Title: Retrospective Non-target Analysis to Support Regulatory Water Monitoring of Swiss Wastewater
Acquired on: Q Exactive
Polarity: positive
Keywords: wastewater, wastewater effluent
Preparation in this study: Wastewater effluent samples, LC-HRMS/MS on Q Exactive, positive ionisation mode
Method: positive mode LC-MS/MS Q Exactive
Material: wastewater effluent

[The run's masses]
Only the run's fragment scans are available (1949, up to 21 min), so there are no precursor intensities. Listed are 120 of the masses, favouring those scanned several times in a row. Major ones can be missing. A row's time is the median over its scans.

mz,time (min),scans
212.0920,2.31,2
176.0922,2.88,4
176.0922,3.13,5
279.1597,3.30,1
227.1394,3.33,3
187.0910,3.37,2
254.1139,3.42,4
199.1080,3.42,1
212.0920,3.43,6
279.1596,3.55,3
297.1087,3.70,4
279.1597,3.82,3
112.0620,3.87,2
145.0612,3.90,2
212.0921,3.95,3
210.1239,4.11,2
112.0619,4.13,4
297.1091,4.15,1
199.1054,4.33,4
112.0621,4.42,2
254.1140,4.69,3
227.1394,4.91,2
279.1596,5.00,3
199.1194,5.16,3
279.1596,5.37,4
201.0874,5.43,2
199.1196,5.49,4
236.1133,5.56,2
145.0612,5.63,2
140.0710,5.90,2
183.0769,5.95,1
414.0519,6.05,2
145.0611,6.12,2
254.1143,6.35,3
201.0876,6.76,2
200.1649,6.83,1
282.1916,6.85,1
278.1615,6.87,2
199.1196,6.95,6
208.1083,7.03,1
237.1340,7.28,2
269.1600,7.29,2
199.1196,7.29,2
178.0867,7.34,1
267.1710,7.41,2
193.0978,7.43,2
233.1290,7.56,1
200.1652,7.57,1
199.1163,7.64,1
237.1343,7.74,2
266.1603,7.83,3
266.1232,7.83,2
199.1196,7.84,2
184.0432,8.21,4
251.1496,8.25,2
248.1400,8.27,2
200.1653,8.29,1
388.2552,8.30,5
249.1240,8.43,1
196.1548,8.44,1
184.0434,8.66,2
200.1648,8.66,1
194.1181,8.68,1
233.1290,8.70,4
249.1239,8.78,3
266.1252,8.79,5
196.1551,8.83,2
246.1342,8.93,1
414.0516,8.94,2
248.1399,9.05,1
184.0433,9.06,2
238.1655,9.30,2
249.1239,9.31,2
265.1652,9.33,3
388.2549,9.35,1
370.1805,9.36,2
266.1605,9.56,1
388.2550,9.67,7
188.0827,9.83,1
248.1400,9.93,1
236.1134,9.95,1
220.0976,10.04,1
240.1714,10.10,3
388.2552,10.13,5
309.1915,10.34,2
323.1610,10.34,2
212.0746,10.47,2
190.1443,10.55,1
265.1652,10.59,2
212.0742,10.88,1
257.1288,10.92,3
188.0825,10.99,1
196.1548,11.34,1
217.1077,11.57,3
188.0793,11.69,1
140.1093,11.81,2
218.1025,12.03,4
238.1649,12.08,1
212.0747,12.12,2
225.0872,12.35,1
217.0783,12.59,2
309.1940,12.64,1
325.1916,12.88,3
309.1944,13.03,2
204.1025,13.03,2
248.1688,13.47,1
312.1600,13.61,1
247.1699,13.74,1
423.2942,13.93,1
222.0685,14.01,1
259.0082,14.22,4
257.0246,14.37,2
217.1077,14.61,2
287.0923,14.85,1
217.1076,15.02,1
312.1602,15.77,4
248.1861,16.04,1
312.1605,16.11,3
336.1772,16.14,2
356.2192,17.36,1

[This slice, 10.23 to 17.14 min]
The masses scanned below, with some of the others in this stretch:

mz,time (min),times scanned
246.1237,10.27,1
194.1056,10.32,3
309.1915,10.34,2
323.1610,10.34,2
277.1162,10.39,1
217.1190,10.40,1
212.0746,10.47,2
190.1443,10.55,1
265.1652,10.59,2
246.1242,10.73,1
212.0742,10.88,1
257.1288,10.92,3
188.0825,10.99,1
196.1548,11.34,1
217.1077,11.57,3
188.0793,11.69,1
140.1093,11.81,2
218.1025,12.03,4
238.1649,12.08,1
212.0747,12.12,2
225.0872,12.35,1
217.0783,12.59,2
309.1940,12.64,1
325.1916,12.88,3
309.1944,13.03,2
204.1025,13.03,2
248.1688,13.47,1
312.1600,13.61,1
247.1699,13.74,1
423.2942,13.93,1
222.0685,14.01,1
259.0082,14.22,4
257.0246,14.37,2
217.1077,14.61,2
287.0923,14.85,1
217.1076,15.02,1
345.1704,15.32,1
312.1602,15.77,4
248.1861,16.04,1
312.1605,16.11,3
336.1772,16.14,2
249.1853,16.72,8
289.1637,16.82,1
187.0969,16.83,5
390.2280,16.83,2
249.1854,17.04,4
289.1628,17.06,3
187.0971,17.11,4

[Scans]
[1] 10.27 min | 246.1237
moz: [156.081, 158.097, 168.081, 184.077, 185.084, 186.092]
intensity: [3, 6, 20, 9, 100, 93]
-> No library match. Ranked ion formulas (unconfirmed): C13H16N3O2+ 0.72. The first would be C13H15N3O2 as [M+H]+. Low-mass fragments fit 168.081 C12H10N+, 158.097 C11H12N+.

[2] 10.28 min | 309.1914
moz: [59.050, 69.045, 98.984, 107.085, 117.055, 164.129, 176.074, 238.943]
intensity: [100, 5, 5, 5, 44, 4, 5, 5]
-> Likely formula C14H28O7 ([M+H]+, ion C14H29O7+). (p = 0.72)

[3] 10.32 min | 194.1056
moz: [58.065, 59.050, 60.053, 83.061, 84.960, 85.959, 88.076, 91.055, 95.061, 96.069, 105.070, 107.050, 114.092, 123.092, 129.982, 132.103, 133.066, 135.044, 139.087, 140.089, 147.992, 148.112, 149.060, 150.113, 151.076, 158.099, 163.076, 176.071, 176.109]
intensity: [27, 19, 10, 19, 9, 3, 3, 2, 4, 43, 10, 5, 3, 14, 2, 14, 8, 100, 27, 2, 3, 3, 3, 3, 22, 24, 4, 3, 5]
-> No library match. No confident formula. Low-mass fragments fit 151.076 C9H11O2+, 139.087 C7H11N2O+, 83.061 C4H7N2+, 59.050 C3H7O+, 58.065 C3H8N+.

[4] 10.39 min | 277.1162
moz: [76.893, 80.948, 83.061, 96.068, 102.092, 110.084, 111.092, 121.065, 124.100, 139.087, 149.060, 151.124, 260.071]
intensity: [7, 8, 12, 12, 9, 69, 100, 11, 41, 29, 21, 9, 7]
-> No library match. No confident formula. Low-mass fragments fit 151.124 C9H15N2+, 139.087 C7H11N2O+, 121.065 C8H9O+, 111.092 C6H11N2+, 83.061 C4H7N2+.

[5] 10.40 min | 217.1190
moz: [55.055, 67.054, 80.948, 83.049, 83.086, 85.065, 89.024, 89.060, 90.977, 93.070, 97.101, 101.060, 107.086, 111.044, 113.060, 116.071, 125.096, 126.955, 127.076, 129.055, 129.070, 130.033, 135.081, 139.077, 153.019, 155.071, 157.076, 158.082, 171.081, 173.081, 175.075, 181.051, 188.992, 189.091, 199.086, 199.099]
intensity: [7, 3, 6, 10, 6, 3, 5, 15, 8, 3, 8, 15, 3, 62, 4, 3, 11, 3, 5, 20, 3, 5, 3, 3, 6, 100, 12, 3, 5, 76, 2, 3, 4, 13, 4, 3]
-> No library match. No confident formula. Low-mass fragments fit 173.081 C8H13O4+, 155.071 C8H11O3+, 129.055 C6H9O3+, 111.044 C6H7O2+, 89.060 C4H9O2+.

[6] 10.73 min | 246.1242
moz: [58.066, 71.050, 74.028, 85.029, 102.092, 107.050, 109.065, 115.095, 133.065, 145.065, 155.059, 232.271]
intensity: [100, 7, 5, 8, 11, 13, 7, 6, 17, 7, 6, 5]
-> Level 4: C13H15N3O2 | [M+H]+.

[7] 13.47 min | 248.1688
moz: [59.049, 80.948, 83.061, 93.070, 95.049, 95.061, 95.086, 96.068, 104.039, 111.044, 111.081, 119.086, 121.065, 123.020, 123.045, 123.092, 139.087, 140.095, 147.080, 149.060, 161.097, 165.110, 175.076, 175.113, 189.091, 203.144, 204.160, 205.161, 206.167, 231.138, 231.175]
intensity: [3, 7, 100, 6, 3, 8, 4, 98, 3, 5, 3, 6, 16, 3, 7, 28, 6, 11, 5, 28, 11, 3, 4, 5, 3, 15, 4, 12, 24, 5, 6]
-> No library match. No confident formula.

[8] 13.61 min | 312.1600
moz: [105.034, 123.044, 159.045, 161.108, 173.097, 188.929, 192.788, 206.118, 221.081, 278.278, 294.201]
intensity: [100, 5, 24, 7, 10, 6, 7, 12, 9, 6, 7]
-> Best ion formula, uncertain: C19H22NO3+. (p = 0.77)

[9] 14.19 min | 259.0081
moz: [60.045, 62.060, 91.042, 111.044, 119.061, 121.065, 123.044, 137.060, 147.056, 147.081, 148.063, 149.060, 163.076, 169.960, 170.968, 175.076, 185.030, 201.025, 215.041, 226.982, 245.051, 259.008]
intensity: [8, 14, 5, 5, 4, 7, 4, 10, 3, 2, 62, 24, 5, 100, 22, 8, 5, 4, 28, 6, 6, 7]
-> [M+H]+ of C9H11BrN2O2. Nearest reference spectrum Metobromuron, CON(C)C(=O)Nc1ccc(Br)cc1; the fit is partial, so an isomer is as likely.

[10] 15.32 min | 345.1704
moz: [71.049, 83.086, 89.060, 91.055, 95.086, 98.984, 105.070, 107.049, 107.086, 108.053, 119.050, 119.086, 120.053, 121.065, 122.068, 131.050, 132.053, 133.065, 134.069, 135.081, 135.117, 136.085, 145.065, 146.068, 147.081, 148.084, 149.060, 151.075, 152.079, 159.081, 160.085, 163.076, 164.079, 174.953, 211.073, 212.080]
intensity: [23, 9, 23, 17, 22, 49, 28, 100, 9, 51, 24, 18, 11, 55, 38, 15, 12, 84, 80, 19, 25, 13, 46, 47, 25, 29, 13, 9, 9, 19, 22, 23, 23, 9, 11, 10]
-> Likely formula C20H24O5 ([M+H]+, ion C20H25O5+). (p = 0.97)

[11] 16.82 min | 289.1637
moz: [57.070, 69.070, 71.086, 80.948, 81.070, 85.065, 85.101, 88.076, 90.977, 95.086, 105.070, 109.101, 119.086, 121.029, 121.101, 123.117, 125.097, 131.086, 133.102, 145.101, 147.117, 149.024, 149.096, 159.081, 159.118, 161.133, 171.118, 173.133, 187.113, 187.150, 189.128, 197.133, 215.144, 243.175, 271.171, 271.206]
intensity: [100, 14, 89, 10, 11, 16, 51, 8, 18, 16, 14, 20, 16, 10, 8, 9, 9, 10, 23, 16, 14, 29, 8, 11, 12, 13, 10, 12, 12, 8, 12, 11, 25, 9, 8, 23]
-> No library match. No confident formula. Low-mass fragments fit 133.102 C10H13+, 109.101 C8H13+, 85.101 C6H13+, 71.086 C5H11+, 57.070 C4H9+.

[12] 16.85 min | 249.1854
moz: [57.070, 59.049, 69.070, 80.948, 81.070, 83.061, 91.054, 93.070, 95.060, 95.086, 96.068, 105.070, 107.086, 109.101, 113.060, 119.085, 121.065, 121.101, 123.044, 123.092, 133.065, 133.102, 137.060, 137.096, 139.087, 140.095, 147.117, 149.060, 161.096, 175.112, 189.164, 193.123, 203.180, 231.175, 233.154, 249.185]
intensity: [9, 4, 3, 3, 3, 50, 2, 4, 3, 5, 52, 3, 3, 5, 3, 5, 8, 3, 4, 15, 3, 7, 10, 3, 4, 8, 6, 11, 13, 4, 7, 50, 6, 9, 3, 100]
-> Likely formula C16H24O2 ([M+H]+, ion C16H25O2+). (p = 0.96)

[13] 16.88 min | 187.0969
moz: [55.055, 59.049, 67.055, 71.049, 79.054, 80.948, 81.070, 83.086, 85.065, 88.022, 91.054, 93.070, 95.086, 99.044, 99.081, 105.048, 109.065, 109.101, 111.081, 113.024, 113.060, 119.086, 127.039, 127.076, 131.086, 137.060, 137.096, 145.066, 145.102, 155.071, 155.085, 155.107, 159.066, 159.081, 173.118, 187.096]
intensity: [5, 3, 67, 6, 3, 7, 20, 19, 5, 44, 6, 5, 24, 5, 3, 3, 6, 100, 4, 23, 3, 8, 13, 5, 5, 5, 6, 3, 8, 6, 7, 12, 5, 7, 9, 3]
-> Likely formula C9H14O4 ([M+H]+, ion C9H15O4+). (p = 0.88)

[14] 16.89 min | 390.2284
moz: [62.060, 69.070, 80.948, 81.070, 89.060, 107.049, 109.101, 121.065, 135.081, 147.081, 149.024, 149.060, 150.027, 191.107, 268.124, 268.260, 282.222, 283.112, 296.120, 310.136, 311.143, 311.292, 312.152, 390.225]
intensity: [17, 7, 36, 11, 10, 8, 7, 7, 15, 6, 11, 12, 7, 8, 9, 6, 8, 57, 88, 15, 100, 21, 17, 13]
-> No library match. No confident formula. Low-mass fragments fit 135.081 C9H11O+, 107.049 C7H7O+, 89.060 C4H9O2+, 81.070 C6H9+, 62.060 C2H8NO+.

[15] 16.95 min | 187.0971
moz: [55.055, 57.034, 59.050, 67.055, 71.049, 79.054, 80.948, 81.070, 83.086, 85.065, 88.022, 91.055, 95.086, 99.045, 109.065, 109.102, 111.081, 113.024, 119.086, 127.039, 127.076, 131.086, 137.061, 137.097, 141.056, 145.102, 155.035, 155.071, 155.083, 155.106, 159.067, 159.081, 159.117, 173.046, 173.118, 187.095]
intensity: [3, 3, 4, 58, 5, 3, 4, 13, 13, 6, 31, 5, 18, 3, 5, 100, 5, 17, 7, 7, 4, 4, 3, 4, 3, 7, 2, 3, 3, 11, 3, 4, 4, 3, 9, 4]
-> Likely formula C9H14O4 ([M+H]+, ion C9H15O4+). (p = 0.88)

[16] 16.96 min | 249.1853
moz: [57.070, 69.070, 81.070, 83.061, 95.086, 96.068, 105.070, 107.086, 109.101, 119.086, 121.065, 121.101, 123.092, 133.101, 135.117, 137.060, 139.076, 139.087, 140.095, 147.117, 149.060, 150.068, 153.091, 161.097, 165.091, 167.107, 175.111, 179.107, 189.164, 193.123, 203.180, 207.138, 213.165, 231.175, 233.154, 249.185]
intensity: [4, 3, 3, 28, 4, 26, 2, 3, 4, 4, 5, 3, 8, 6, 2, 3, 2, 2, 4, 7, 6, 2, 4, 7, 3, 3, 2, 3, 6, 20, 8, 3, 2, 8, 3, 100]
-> Likely formula C16H24O2 ([M+H]+, ion C16H25O2+). (p = 0.95)

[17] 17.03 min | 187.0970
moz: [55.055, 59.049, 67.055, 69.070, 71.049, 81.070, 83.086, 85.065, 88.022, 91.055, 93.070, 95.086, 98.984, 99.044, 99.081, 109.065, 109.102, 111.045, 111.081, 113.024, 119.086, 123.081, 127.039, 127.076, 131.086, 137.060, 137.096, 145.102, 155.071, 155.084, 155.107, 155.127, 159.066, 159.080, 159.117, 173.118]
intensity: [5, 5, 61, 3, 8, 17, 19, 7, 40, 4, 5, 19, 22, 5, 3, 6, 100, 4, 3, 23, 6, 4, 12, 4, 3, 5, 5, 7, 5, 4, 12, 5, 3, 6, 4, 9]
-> Likely formula C9H14O4 ([M+H]+, ion C9H15O4+). (p = 0.88)

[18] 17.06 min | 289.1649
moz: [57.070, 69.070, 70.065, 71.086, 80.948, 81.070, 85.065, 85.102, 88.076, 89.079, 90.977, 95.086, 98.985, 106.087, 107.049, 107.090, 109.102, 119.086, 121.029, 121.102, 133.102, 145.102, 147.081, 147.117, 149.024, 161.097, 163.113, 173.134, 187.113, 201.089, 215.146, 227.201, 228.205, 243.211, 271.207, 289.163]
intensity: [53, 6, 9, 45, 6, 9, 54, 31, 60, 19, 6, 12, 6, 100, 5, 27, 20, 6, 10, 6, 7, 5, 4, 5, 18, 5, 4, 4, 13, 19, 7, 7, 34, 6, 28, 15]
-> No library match. No confident formula. Losses from the precursor: C6H12O6 to 109.102. Low-mass fragments fit 106.087 C4H12NO2+, 88.076 C4H10NO+, 85.065 C5H9O+, 71.086 C5H11+, 57.070 C4H9+.

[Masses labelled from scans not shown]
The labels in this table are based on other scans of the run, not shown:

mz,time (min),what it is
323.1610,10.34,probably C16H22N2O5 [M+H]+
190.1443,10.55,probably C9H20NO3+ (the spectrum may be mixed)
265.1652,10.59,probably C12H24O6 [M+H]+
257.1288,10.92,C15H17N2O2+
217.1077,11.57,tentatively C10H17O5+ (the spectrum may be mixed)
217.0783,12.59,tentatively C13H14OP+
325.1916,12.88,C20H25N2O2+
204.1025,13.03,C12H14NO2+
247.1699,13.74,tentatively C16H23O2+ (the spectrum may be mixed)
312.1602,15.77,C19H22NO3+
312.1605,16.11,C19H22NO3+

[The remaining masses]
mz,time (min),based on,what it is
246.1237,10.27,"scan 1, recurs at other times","unknown (perhaps background, or a peak's tail)"
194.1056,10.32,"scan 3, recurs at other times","unknown (perhaps background, or a peak's tail)"
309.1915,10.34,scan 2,probably C14H28O7 [M+H]+
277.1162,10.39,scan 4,unknown
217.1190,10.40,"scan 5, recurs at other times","unknown (perhaps background, or a peak's tail)"
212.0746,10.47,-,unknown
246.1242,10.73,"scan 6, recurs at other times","probably C13H15N3O2 [M+H]+ (perhaps background, or a peak's tail)"
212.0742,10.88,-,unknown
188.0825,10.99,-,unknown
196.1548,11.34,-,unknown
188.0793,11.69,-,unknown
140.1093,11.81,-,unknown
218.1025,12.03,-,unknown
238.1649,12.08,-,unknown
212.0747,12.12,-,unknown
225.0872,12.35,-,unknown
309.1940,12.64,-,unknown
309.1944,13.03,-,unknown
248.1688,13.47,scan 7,unknown
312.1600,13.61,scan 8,tentatively C19H22NO3+
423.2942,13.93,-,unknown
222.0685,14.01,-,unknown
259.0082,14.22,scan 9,"tentatively Metobromuron or an isomer, C9H11BrN2O2 [M+H]+"
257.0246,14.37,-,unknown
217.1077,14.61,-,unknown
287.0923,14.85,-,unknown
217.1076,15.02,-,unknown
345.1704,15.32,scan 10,probably C20H24O5 [M+H]+
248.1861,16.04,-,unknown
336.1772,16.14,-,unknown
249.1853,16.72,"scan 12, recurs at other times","probably C16H24O2 [M+H]+ (perhaps background, or a peak's tail)"
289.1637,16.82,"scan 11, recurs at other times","unknown (perhaps background, or a peak's tail)"
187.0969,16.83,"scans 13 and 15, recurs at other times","probably C9H14O4 [M+H]+ (perhaps background, or a peak's tail)"
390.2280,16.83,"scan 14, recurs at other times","unknown (perhaps background, or a peak's tail)"
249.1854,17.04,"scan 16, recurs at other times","probably C16H24O2 [M+H]+ (perhaps background, or a peak's tail)"
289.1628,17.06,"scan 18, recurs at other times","unknown (perhaps background, or a peak's tail)"
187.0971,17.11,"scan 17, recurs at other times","probably C9H14O4 [M+H]+ (perhaps background, or a peak's tail)"